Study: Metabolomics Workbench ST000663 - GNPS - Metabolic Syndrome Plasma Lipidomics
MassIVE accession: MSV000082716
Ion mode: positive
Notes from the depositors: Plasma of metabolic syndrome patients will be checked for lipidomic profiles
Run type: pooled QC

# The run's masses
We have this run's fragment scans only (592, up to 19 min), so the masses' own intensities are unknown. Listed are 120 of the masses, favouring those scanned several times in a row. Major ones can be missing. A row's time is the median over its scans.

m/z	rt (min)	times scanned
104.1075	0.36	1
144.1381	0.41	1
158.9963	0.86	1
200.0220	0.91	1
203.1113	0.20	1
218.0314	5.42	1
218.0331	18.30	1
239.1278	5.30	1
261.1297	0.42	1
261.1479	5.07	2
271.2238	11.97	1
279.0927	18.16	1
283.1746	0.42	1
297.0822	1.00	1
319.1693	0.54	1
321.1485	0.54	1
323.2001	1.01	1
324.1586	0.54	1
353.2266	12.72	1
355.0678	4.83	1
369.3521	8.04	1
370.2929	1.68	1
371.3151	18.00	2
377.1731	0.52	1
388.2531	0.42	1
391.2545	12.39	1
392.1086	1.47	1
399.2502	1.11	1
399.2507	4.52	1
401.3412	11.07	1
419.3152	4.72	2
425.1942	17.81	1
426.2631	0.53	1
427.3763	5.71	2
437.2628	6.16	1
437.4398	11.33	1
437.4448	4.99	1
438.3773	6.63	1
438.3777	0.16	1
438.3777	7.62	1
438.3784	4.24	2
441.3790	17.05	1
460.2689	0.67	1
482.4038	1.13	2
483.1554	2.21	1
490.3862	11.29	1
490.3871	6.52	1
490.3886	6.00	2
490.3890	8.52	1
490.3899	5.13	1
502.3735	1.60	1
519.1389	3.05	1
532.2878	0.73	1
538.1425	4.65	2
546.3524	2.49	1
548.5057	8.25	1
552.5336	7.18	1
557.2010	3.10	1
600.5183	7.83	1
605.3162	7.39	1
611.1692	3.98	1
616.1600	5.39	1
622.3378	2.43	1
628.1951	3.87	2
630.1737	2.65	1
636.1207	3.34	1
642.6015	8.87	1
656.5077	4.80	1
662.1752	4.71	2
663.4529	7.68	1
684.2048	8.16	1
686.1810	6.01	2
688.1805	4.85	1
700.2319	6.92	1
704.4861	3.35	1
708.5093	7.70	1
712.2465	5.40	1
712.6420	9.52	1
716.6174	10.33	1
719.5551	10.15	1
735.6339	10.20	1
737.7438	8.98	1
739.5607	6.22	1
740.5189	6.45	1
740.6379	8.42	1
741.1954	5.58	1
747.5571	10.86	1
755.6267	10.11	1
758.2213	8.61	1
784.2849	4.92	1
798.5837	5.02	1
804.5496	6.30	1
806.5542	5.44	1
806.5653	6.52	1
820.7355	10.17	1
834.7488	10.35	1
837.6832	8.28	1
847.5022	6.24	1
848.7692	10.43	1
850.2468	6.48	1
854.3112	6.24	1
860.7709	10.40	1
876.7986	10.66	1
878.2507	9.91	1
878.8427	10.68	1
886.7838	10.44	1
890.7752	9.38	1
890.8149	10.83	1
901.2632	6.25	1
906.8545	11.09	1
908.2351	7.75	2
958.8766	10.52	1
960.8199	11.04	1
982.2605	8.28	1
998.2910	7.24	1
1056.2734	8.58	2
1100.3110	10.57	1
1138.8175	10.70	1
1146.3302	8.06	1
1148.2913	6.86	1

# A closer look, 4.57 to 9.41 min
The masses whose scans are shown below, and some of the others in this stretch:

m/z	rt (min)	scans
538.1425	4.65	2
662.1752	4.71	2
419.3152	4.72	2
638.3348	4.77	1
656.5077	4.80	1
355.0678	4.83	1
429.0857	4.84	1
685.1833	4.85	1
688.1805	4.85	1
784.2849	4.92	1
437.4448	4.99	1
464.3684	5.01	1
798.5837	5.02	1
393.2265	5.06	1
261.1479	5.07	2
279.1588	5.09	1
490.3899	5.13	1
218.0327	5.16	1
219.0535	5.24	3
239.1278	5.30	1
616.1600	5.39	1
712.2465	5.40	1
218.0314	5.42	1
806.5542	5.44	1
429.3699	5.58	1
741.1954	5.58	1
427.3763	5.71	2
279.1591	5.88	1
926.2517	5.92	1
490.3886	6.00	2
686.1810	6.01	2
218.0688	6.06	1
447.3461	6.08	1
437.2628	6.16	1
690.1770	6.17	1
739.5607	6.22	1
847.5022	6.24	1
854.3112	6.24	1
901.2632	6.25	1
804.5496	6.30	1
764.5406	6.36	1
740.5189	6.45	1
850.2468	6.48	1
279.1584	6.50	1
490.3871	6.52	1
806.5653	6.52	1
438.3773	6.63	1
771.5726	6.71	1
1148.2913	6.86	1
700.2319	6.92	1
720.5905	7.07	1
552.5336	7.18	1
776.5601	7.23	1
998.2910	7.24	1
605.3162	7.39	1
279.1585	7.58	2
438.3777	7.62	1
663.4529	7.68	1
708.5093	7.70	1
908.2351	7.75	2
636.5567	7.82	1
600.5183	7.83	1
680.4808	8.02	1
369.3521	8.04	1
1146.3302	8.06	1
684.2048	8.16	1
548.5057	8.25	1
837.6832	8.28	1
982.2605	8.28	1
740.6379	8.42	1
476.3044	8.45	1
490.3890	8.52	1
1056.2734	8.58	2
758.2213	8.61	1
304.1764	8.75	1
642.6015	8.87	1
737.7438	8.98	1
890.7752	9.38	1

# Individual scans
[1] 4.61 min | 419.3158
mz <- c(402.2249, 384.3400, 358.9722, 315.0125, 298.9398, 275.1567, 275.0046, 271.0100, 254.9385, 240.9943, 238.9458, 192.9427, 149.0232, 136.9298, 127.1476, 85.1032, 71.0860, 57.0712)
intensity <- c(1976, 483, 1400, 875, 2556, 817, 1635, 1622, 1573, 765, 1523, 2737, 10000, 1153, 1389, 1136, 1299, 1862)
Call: Low-mass fragments fit 127.1476 C9H19+, 71.0860 C5H11+. Formula: undetermined. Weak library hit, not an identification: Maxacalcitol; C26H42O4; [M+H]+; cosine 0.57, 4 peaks.

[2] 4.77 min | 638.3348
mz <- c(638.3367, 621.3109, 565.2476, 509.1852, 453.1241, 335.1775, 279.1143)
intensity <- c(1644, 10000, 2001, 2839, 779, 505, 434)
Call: Tentative composition C33H54NO7P2+.
Ranked candidates for C33H50O7P2 [M+NH4]+:
  CC(C)(C)c1ccc(OP2OCC3(CO2)COP(=O)(Oc2ccc(C(C)(C)C)cc2C(C)(C)C)OC3)c(C(C)(C)C)c1 0.39
  none of these 0.61
Peak formulas, by exact mass:
  279.1143 C15H20O3P+
  453.1241 C21H27O7P2+
  509.1852 C25H35O7P2+
  565.2476 C29H43O7P2+ (loss of C4H11N)
  621.3109 C33H51O7P2+ (loss of NH3)
  638.3367 C33H54NO7P2+ (precursor)

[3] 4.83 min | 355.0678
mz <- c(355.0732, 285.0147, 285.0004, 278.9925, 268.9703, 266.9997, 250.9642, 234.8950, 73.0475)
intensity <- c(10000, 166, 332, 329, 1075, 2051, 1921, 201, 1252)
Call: Reads as siloxane background ion.

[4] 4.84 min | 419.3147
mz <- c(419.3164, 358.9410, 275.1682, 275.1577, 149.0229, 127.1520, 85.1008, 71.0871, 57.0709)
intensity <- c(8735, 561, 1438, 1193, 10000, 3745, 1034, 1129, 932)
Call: Ion C26H43O4+, likely [M+H]+ of C26H42O4; structure open. A better scan would help confirm this.
Ranked candidates for C26H42O4 [M+H]+:
  Diisononyl phthalate, CC(C)CCCCCCOC(=O)c1ccccc1C(=O)OCCCCCCC(C)C 0.08
  Octyl decyl phthalate, CCCCCCCCCCOC(=O)c1ccccc1C(=O)OCCCCCCCC 0.04
  Maxacalcitol, C=C1C(=CC=C2CCCC3(C)C2CCC3C(C)OCCC(C)(C)O)CC(O)CC1O 0.04
  Bis(3,5,5-trimethylhexyl) phthalate, CC(CCOC(=O)c1ccccc1C(=O)OCCC(C)CC(C)(C)C)CC(C)(C)C 0.03
  none of these 0.81
Peak formulas, by exact mass:
  85.1008 C6H13+
  149.0229 C8H5O3+
  419.3164 C26H43O4+ (precursor)

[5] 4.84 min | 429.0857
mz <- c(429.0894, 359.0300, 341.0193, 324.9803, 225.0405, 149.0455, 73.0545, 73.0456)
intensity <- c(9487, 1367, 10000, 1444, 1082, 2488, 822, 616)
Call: Reads as siloxane background ion.

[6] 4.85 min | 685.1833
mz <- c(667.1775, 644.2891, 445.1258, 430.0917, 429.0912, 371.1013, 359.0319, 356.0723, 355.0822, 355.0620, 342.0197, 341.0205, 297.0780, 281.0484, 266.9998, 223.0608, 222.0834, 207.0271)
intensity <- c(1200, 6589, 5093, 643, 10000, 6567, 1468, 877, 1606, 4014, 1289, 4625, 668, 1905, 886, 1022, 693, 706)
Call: Reads as siloxane background ion.

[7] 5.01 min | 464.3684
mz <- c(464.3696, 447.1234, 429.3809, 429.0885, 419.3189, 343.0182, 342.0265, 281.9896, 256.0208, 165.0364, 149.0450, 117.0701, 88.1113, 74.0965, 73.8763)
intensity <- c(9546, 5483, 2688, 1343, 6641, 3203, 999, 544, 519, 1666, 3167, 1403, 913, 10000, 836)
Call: Low-mass fragments fit 117.0701 C9H9+, 88.1113 C5H14N+, 74.0965 C4H12N+. Formula: undetermined. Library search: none.

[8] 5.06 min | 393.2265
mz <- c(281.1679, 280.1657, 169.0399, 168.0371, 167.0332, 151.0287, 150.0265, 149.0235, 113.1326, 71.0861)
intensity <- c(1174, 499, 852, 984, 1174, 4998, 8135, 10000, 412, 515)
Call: Tentative composition C22H33O6+. The call may need more than this one scan.

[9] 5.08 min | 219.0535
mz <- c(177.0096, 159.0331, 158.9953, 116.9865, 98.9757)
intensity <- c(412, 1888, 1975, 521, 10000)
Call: Reads as metal adduct ion.

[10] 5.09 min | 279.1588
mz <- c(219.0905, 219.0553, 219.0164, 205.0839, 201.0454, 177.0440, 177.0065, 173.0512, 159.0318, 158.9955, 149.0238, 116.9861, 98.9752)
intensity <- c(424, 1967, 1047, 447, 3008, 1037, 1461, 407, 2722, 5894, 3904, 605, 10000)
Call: Reads as calcium adduct ion (CaC10H27N2O4+).

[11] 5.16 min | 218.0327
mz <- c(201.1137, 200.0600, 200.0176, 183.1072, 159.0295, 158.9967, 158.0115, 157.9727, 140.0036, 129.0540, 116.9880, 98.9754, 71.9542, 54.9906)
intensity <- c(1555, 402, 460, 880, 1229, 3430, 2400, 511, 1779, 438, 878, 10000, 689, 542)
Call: Reads as calcium adduct ion (CaC6H12NO5+).

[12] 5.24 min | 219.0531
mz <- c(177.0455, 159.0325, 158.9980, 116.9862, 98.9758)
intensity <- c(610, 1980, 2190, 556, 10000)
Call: Reads as metal adduct ion.

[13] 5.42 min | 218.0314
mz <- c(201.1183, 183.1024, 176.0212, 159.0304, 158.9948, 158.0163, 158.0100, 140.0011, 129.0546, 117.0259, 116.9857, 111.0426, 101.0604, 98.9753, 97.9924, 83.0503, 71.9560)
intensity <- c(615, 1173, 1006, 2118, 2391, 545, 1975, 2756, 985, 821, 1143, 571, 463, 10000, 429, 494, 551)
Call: Reads as calcium adduct ion (CaC6H12NO5+).

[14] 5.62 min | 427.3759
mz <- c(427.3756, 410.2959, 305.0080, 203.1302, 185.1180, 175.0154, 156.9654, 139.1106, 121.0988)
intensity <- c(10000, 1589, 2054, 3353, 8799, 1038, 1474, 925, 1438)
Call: The ion is C26H51O4+. A better scan would help confirm this.

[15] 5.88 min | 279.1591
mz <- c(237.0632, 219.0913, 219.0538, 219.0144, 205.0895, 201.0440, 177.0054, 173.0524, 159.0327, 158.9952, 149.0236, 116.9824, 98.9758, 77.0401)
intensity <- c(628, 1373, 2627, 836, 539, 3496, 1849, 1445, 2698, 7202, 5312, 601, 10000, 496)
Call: Reads as calcium adduct ion (CaC10H27N2O4+).

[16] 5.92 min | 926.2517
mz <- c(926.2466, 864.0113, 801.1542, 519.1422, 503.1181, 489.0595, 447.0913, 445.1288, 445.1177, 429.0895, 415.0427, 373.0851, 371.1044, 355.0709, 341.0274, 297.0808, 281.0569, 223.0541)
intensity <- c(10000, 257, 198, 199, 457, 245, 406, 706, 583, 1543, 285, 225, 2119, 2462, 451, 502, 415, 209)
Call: Reads as siloxane background ion.

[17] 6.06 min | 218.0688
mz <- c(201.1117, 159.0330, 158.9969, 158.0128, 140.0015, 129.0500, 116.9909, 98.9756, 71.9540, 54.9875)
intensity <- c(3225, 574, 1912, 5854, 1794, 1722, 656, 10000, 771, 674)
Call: Reads as calcium adduct ion (CaC7H16NO4+).

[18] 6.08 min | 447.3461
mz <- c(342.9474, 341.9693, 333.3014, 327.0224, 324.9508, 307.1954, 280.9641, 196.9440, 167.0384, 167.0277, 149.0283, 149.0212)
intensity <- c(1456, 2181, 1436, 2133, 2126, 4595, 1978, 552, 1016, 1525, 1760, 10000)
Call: Ion C28H47O4+, likely [M+H]+ of C28H46O4; structure open. Some main peaks are unassigned, so the spectrum may be mixed.

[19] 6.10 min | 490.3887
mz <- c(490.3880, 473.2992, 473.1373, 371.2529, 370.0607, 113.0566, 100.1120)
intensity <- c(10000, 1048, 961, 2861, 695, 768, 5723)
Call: Tentative composition C30H52NO4+.

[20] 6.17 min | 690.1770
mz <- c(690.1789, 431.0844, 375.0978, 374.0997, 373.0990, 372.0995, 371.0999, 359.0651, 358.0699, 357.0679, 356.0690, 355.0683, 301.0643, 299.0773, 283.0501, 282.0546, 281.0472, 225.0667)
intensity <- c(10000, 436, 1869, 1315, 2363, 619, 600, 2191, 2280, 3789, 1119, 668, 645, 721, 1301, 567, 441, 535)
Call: Ranked ion formulas (unconfirmed): C33H33NNaO14+ 0.08. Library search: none.

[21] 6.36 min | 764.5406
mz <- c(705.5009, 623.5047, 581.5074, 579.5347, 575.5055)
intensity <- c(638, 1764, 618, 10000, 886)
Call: Level 3: PS 34:0 | C40H78NO10P | [M+H]+.
Peak formulas, by exact mass:
  575.5055 C37H67O4+
  579.5347 C37H71O4+
  623.5047 C37H70NO4P+•

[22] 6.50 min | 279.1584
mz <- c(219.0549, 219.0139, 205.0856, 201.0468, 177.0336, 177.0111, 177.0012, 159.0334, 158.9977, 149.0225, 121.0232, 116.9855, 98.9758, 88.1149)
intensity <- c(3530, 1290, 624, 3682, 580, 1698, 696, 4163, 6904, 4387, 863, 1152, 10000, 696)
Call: Reads as calcium adduct ion (CaC10H27N2O4+).

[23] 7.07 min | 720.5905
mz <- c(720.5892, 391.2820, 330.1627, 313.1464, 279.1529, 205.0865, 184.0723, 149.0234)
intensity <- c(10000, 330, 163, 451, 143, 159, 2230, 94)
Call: Level 3: PC O-32:0 | C40H82NO7P | [M+H]+. Sum composition; the individual chains are not resolved.
Peak formulas, by exact mass:
  149.0234 C8H5O3+
  184.0723 C5H15NO4P+
  205.0865 C12H13O3+
  391.2820 C24H39O4+
  720.5892 C40H83NO7P+ (precursor)

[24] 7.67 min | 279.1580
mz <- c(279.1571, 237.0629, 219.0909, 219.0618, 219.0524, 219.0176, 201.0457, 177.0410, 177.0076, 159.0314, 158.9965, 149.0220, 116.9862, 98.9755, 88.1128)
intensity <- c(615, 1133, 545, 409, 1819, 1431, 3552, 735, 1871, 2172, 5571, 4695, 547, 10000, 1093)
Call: Reads as calcium adduct ion (CaC10H27N2O4+).

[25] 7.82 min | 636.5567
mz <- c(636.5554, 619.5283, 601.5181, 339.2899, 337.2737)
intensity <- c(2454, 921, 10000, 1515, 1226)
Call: Ion C39H74NO5+, likely [M+NH4]+ of C39H70O5; structure open. Likely class: Glycerolipids.
Peak formulas, by exact mass:
  337.2737 C21H37O3+
  339.2899 C21H39O3+
  601.5181 C39H69O4+ (loss of H2O + NH3)
  619.5283 C39H71O5+ (loss of NH3)
  636.5554 C39H74NO5+ (precursor)

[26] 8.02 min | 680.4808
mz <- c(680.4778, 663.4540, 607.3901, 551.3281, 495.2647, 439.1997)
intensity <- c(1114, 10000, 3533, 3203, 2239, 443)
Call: Likely Tris(2,4-di-tert-butylphenyl)phosphate, CC(C)(C)c1ccc(OP(=O)(Oc2ccc(C(C)(C)C)cc2C(C)(C)C)Oc2ccc(C(C)(C)C)cc2C(C)(C)C)c(C(C)(C)C)c1 or a close isomer (C42H63O4P, [M+NH4]+).
Ranked candidates for C42H63O4P [M+NH4]+:
  Tris(2,4-di-tert-butylphenyl)phosphate, CC(C)(C)c1ccc(OP(=O)(Oc2ccc(C(C)(C)C)cc2C(C)(C)C)Oc2ccc(C(C)(C)C)cc2C(C)(C)C)c(C(C)(C)C)c1 0.39
  tris(3,5-ditert-butylphenyl) phosphate, CC(C)(C)c1cc(OP(=O)(Oc2cc(C(C)(C)C)cc(C(C)(C)C)c2)Oc2cc(C(C)(C)C)cc(C(C)(C)C)c2)cc(C(C)(C)C)c1 0.04
  none of these 0.57
Peak formulas, by exact mass:
  495.2647 C30H40O4P+
  551.3281 C34H48O4P+
  607.3901 C38H56O4P+ (loss of C4H11N)
  663.4540 C42H64O4P+ (loss of NH3)
  680.4778 C42H67NO4P+ (precursor)

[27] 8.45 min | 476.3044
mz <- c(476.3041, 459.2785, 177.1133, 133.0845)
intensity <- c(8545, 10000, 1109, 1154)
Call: Likely decaethylene glycol, OCCOCCOCCOCCOCCOCCOCCOCCOCCOCCO or a close isomer (C20H42O11, [M+NH4]+).
Ranked candidates for C20H42O11 [M+NH4]+:
  decaethylene glycol, OCCOCCOCCOCCOCCOCCOCCOCCOCCOCCO 0.46
  none of these 0.54
Peak formulas, by exact mass:
  459.2785 C20H43O11+ (loss of NH3)
  476.3041 C20H46NO11+ (precursor)

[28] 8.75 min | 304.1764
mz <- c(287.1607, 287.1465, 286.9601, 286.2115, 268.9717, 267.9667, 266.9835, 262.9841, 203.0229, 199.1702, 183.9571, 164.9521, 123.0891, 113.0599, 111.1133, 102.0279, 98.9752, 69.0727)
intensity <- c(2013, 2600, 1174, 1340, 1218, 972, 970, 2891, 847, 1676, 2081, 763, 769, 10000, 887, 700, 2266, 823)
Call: Tentative composition C15H22N5O2+. The call may need more than this one scan.

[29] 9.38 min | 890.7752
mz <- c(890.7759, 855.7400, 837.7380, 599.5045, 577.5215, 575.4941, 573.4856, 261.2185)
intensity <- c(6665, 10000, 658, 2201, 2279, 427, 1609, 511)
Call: Ion C55H104NO7+, likely [M+NH4]+ of C55H100O7; structure open. Likely class: Glycerolipids.
Peak formulas, by exact mass:
  573.4856 C37H65O4+
  577.5215 C37H69O4+
  855.7400 C55H99O6+ (loss of H2O + NH3)
  890.7759 C55H104NO7+ (precursor)

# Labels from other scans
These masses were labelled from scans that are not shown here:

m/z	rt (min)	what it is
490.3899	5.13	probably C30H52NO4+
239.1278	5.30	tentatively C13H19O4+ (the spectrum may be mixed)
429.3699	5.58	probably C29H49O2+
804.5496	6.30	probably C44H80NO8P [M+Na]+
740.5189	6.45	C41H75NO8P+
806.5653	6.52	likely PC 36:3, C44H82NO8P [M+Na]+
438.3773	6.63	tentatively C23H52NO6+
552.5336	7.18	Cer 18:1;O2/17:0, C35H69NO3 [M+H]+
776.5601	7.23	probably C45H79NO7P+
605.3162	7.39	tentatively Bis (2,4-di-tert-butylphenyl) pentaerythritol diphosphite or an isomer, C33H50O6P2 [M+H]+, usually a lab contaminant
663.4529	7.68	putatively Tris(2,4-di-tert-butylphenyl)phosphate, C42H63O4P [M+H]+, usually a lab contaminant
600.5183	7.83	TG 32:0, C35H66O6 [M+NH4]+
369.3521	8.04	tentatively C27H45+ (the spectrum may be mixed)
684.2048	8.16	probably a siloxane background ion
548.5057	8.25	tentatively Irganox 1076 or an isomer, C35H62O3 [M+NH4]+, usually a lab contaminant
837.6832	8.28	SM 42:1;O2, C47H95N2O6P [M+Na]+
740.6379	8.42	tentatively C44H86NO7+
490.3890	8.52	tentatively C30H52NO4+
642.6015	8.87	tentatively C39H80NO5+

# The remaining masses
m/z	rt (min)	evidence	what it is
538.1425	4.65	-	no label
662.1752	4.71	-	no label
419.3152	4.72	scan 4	probably C26H42O4 [M+H]+
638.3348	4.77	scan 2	tentatively C33H54NO7P2+
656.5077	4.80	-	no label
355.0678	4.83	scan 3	probably a siloxane background ion
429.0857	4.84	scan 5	probably a siloxane background ion
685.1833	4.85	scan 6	probably a siloxane background ion
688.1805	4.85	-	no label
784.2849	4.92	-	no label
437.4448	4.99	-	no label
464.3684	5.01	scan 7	no label
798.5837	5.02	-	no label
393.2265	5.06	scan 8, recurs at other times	tentatively C22H33O6+ (perhaps background, or a peak's tail)
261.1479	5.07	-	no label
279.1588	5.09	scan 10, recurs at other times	probably a calcium adduct ion (perhaps background, or a peak's tail)
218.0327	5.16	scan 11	probably a calcium adduct ion
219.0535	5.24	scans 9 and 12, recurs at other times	probably a metal adduct ion (perhaps background, or a peak's tail)
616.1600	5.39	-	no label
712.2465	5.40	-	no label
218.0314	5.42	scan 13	probably a calcium adduct ion
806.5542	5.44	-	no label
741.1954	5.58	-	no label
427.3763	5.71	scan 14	probably C26H51O4+
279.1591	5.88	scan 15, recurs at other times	probably a calcium adduct ion (perhaps background, or a peak's tail)
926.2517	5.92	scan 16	probably a siloxane background ion
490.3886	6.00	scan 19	tentatively C30H52NO4+
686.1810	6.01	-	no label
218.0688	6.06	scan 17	probably a calcium adduct ion
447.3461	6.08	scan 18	probably C28H46O4 [M+H]+ (the spectrum may be mixed)
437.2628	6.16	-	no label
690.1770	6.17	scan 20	no label
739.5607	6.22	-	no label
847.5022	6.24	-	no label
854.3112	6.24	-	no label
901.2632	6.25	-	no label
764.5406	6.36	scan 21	PS 34:0, C40H78NO10P [M+H]+
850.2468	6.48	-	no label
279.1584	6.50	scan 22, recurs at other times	probably a calcium adduct ion (perhaps background, or a peak's tail)
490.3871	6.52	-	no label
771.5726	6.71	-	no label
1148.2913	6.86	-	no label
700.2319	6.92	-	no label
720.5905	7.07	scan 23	PC O-32:0, C40H82NO7P [M+H]+
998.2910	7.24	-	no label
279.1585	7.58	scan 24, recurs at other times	probably a calcium adduct ion (perhaps background, or a peak's tail)
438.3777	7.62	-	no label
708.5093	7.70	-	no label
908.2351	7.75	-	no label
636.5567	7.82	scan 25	probably C39H70O5 [M+NH4]+
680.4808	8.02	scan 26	likely Tris(2,4-di-tert-butylphenyl)phosphate or an isomer, C42H63O4P [M+NH4]+, usually a lab contaminant
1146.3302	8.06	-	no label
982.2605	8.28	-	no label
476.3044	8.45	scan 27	likely decaethylene glycol or an isomer, C20H42O11 [M+NH4]+, usually a lab contaminant
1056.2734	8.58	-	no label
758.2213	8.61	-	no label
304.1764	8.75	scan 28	tentatively C15H22N5O2+
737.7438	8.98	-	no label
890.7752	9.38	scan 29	probably C55H100O7 [M+NH4]+